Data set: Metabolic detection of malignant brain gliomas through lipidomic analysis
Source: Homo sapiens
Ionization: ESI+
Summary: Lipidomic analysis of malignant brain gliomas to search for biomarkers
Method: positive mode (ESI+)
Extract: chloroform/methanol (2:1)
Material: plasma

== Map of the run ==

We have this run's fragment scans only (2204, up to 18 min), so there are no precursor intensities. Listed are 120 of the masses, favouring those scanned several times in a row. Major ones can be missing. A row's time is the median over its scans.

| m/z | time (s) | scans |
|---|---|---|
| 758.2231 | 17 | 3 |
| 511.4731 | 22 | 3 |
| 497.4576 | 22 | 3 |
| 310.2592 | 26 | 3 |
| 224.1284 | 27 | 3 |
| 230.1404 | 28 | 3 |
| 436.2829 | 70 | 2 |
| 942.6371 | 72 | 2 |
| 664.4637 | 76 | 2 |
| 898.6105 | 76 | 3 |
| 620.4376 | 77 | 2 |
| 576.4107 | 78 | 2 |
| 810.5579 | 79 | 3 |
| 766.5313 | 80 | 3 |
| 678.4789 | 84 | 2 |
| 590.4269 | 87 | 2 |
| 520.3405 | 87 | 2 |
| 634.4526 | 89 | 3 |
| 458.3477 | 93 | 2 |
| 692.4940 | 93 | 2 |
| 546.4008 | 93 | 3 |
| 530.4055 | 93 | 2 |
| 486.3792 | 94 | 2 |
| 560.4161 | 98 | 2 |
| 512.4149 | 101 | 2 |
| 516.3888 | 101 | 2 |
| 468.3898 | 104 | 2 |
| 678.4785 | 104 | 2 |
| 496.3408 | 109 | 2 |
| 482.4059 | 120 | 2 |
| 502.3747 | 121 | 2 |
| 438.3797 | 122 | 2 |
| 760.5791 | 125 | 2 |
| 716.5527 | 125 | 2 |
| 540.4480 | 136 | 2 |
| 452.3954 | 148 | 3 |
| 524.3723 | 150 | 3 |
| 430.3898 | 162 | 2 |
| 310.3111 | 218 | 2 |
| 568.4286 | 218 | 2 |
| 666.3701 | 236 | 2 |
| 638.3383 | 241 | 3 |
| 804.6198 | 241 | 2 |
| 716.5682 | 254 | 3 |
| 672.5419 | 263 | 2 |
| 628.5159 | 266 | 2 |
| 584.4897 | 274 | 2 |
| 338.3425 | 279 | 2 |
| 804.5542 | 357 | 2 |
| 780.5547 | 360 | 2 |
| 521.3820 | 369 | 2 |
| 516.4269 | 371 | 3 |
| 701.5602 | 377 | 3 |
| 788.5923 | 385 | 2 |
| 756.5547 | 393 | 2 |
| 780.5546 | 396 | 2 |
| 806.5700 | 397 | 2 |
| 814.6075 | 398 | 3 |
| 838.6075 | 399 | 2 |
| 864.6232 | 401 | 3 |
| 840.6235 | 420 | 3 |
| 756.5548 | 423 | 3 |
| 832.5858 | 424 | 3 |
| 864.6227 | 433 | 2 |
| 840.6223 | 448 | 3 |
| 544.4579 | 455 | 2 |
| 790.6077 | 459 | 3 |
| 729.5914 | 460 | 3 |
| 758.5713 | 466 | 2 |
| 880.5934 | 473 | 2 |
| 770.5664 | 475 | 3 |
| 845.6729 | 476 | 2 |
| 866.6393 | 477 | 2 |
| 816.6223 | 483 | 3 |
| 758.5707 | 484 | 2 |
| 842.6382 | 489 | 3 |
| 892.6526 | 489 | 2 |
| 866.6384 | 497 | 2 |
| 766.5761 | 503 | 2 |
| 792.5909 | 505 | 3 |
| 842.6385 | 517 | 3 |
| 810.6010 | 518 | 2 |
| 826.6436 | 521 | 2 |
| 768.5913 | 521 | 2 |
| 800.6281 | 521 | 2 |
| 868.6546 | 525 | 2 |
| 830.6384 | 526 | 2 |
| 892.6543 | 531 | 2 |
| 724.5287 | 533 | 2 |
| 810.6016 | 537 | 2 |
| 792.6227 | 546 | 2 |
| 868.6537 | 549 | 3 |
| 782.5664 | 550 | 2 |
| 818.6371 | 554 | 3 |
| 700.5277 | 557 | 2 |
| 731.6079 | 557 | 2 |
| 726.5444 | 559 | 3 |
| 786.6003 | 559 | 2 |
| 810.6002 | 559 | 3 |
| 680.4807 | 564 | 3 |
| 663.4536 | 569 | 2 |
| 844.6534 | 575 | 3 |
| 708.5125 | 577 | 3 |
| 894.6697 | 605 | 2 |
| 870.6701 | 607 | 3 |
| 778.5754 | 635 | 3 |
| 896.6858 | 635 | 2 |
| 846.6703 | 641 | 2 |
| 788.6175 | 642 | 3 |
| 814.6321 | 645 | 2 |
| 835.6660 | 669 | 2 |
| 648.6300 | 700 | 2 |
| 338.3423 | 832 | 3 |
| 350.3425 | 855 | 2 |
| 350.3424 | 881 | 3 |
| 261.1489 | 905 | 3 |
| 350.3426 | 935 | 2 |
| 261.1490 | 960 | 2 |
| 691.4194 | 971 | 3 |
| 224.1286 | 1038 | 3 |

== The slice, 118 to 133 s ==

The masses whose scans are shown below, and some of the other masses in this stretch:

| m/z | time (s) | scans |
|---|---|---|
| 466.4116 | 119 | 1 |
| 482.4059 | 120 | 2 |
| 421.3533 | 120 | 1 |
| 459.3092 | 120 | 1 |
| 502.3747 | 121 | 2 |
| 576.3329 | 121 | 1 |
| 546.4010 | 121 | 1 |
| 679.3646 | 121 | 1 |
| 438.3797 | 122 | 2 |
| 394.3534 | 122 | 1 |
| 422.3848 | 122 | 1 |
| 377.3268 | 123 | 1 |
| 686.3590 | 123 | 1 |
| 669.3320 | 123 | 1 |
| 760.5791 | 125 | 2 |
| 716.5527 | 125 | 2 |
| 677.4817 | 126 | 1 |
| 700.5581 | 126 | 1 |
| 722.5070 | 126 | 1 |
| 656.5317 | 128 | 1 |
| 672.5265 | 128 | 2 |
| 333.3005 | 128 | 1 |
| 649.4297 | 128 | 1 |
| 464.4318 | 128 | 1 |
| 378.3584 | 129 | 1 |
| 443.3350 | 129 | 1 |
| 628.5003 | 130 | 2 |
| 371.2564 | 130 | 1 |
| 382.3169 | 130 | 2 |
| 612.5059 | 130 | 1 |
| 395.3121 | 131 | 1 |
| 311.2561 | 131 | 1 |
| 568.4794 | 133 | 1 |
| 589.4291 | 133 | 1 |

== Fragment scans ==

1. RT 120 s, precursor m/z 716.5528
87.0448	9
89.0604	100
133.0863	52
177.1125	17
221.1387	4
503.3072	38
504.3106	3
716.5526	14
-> Likely formula C36H74O12 ([M+NH4]+, ion C36H78NO12+). Likely class: Organooxygen compounds.
Chance of each structure for C36H74O12 [M+NH4]+:
  CCCCCCCCCCCCCCOCCOCCOCCOCCOCCOCCOCCOCCOCCOCCOCCO: 0.46
  none of these: 0.54
Assigned peaks:
  87.0448 C4H7O2+
  89.0604 C4H9O2+
  133.0863 C6H13O3+
  177.1125 C8H17O4+
  221.1387 C10H21O5+
  503.3072 C22H47O12+
  716.5526 C36H78NO12+ precursor

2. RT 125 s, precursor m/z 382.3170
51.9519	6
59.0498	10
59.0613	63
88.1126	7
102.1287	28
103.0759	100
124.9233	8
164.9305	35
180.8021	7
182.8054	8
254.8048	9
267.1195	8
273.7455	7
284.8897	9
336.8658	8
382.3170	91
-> Fragments with one fitting formula: 103.0759 C5H11O2+, 102.1287 C6H16N+, 88.1126 C5H14N+, 59.0613 C2H7N2+, 59.0498 C3H7O+.

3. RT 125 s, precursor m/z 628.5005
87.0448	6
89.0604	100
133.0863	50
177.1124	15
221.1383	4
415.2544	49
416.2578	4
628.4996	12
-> Likely formula C32H66O10 ([M+NH4]+, ion C32H70NO10+). Likely class: Organooxygen compounds.
Chance of each structure for C32H66O10 [M+NH4]+:
  CCCCCCCCCCCCCCOCCOCCOCCOCCOCCOCCOCCOCCOCCO: 0.29
  CCCCCCCCCCCCC(C)OCCOCCOCCOCCOCCOCCOCCOCCOCCO (in silico): 0.04
  none of these: 0.67
Assigned peaks:
  87.0448 C4H7O2+
  89.0604 C4H9O2+
  133.0863 C6H13O3+
  177.1124 C8H17O4+
  628.4996 C32H70NO10+ precursor

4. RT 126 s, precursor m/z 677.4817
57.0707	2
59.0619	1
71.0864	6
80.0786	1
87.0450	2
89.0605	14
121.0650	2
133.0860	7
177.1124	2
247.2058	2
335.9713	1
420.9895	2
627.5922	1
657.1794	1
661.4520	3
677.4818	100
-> Likely formula C34H70O11 ([M+Na]+, ion C34H70NaO11+). Another ion of the same compound would help confirm this.
Assigned peaks:
  57.0707 C4H9+
  71.0864 C5H11+
  87.0450 C4H7O2+
  89.0605 C4H9O2+
  121.0650 C8H9O+
  133.0860 C6H13O3+
  177.1124 C8H17O4+
  661.4520 C33H66NaO11+ loss of CH4
  677.4818 C34H70NaO11+ precursor

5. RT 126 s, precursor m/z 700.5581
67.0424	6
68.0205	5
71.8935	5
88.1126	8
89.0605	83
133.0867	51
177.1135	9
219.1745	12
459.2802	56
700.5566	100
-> Likely formula C36H74O11 ([M+NH4]+, ion C36H78NO11+).
Chance of each structure for C36H74O11 [M+NH4]+:
  CCCCCCCCCCCCCCCCOCCOCCOCCOCCOCCOCCOCCOCCOCCOCCO: 0.43
  none of these: 0.57
Assigned peaks:
  89.0605 C4H9O2+
  133.0867 C6H13O3+
  177.1135 C8H17O4+
  700.5566 C36H78NO11+ precursor

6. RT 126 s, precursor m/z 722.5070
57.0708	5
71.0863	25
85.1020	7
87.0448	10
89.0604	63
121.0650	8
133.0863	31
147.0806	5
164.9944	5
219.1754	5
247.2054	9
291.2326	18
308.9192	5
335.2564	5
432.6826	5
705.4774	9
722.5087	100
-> [M+NH4]+ of C37H68O12; a weak lead is CCCCCCCCCc1ccc(OCCOCCOCCOCCOCCOCCOCCOCCOCCOCCOCCO)cc1 or something close to it. Likely class: Phenol ethers.
Chance of each structure for C37H68O12 [M+NH4]+:
  CCCCCCCCCc1ccc(OCCOCCOCCOCCOCCOCCOCCOCCOCCOCCOCCO)cc1: 0.37
  CCCCCCC(C)(C)c1ccc(OCCOCCOCCOCCOCCOCCOCCOCCOCCOCCOCCO)cc1: 0.11
  CCC(C)CCC(CC)c1ccc(OCCOCCOCCOCCOCCOCCOCCOCCOCCOCCOCCO)cc1: 0.06
  none of these: 0.46
Assigned peaks:
  57.0708 C4H9+
  71.0863 C5H11+
  85.1020 C6H13+
  87.0448 C4H7O2+
  89.0604 C4H9O2+
  121.0650 C8H9O+
  133.0863 C6H13O3+
  147.0806 C10H11O+
  219.1754 C15H23O+
  291.2326 C19H31O2+
  722.5087 C37H72NO12+ precursor

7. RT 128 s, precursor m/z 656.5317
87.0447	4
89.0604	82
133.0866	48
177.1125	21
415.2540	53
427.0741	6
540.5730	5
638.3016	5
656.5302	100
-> Fragments with one fitting formula: 133.0866 C6H13O3+, 89.0604 C4H9O2+. Commonly read as 133.0866 (polyethylene glycol unit), 89.0604 (polyethylene glycol unit), though other structures fit.

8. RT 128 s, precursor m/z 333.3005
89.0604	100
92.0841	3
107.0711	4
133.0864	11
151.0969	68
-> [M+H]+ of C19H40O4; a weak lead is 2-[2-(2-tridecoxyethoxy)ethoxy]ethanol, CCCCCCCCCCCCCOCCOCCOCCO or something close to it. Likely class: Organooxygen compounds.
Assigned peaks:
  107.0711 C4H11O3+
  151.0969 C6H15O4+

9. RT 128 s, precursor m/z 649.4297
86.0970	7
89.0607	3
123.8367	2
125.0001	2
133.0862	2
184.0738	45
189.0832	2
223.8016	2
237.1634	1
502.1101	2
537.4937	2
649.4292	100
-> Elutes with scan 3, and the two masses fit one molecule, C32H66O10, as [M+NH4]+ there and [M+K]+ here. Going by this scan only: Fragments with one fitting formula: 89.0607 C4H9O2+, 86.0970 C5H12N+.

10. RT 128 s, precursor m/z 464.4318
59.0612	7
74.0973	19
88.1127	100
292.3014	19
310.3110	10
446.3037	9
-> Fragments with one fitting formula: 88.1127 C5H14N+, 74.0973 C4H12N+, 59.0612 C2H7N2+.

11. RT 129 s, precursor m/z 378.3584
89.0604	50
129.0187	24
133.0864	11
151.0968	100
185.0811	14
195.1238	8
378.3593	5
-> Ion formula probably C21H48NO4+.
Chance of each structure for C21H44O4 [M+NH4]+:
  2-[2-(2-pentadecoxyethoxy)ethoxy]ethanol, CCCCCCCCCCCCCCCOCCOCCOCCO: 0.47
  none of these: 0.53
Assigned peaks:
  151.0968 C6H15O4+
  378.3593 C21H48NO4+ precursor

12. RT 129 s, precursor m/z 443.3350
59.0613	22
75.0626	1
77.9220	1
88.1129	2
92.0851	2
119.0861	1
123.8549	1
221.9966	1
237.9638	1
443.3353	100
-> Ion formula C23H48NaO6+; adduct and structure open. Another ion of the same compound would help confirm this.

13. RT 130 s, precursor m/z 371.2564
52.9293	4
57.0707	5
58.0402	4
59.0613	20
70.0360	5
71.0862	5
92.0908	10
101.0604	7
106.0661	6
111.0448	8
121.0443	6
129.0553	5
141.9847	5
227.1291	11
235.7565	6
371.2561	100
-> Elutes with scan 8, and the two masses fit one molecule, C19H40O4, as [M+H]+ there and [M+K]+ here. The ion is then C19H40KO4+.

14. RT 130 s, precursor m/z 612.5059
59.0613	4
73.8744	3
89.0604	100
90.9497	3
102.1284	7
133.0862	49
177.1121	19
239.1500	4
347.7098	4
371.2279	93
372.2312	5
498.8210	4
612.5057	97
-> Likely formula C32H66O9 ([M+NH4]+, ion C32H70NO9+).
Chance of each structure for C32H66O9 [M+NH4]+:
  CCCCCCCCCCCCCCCCOCCOCCOCCOCCOCCOCCOCCOCCO: 0.49
  CCCCCCCCCCCCCCC(C)OCCOCCOCCOCCOCCOCCOCCOCCO (in silico): 0.03
  none of these: 0.48

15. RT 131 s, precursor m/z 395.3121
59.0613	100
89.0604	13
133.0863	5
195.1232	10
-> Ion formula probably C19H43N2O6+. Another ion of the same compound would help confirm this.
Assigned peaks:
  59.0613 C2H7N2+
  89.0604 C4H9O2+
  133.0863 C6H13O3+
  195.1232 C8H19O5+

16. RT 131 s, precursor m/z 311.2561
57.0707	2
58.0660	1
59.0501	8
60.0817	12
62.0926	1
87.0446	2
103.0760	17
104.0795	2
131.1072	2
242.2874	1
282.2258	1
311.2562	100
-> Fragments with one fitting formula: 131.1072 C7H15O2+, 103.0760 C5H11O2+, 87.0446 C4H7O2+, 60.0817 C3H10N+, 58.0660 C3H8N+, 57.0707 C4H9+.

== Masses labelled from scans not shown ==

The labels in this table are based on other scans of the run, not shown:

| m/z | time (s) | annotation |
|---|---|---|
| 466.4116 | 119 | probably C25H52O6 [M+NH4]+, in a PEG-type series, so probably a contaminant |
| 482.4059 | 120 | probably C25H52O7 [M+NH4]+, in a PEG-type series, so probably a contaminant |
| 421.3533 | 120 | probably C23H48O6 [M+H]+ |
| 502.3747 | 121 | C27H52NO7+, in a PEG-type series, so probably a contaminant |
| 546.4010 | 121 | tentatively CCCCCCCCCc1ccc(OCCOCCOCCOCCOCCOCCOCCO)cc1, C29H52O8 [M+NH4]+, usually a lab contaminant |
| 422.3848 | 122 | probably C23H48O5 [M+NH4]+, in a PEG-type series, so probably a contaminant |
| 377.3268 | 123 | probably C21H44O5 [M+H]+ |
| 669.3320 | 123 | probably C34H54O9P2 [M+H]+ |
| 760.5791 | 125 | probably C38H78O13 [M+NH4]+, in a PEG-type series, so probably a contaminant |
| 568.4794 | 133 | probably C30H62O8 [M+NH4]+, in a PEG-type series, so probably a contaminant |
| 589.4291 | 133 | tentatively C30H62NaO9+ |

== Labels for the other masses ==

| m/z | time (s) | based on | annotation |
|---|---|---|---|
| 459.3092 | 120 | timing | probably [M+K]+ of the molecule that gives 421.3533 (C23H48O6) |
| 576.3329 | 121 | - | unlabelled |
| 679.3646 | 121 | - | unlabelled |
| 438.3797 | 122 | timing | probably [M+NH4]+ of the molecule that gives 421.3533 (C23H48O6) |
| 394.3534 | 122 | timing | probably [M+NH4]+ of the molecule that gives 377.3268 (C21H44O5) |
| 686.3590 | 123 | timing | probably [M+NH4]+ of the molecule that gives 669.3320 (C34H54O9P2) |
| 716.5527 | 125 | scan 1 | probably C36H74O12 [M+NH4]+, in a PEG-type series, so probably a contaminant |
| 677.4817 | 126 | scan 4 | probably C34H70O11 [M+Na]+ |
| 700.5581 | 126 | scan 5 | probably C36H74O11 [M+NH4]+, in a PEG-type series, so probably a contaminant |
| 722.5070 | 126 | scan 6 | tentatively CCCCCCCCCc1ccc(OCCOCCOCCOCCOCCOCCOCCOCCOCCOCCOCCO)cc1 or an isomer, C37H68O12 [M+NH4]+, usually a lab contaminant |
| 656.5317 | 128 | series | probably an ethoxylated polymer, one of a series with steps of C2H4O |
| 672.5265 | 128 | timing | probably [M+NH4]+ of the molecule that gives 677.4817 (C34H70O11) |
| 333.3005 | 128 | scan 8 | tentatively 2-[2-(2-tridecoxyethoxy)ethoxy]ethanol or an isomer, C19H40O4 [M+H]+, usually a lab contaminant |
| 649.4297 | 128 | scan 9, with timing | probably [M+K]+ of the molecule that gives 628.5003 (C32H66O10), in a PEG-type series, so probably a contaminant |
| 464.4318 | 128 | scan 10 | unlabelled |
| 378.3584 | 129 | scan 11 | tentatively C21H48NO4+, in a PEG-type series, so probably a contaminant |
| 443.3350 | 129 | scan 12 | probably C23H48NaO6+ |
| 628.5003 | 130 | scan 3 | probably C32H66O10 [M+NH4]+, in a PEG-type series, so probably a contaminant |
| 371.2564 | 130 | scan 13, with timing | probably [M+K]+ of the molecule that gives 333.3005 (tentatively 2-[2-(2-tridecoxyethoxy)ethoxy]ethanol or an isomer), usually a lab contaminant |
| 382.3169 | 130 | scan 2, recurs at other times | unlabelled (perhaps background, or a peak's tail) |
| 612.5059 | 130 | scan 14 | probably C32H66O9 [M+NH4]+, in a PEG-type series, so probably a contaminant |
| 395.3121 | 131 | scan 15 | tentatively C19H43N2O6+ |
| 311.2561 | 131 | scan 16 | unlabelled |

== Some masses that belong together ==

- At 120 s, 3 masses probably come from one molecule, C23H48O6: 421.3533 [M+H]+, 438.3797 [M+NH4]+ and 459.3092 [M+K]+.
- At 123 s, 2 masses probably come from one molecule, C21H44O5: 377.3268 [M+H]+ and 394.3534 [M+NH4]+.
- At 123 s, 2 masses probably come from one molecule, C34H54O9P2: 669.3320 [M+H]+ and 686.3590 [M+NH4]+.
- At 126 s, 2 masses probably come from one molecule, C34H70O11: 677.4817 [M+Na]+ and 672.5265 [M+NH4]+.
- At 128 s, 2 masses probably come from one molecule, tentatively 2-[2-(2-tridecoxyethoxy)ethoxy]ethanol or an isomer (C19H40O4), usually a lab contaminant: 333.3005 [M+H]+ and 371.2564 [M+K]+.
- At 130 s, 2 masses probably come from one molecule, C32H66O10, in a PEG-type series, so probably a contaminant: 628.5003 [M+NH4]+ and 649.4297 [M+K]+.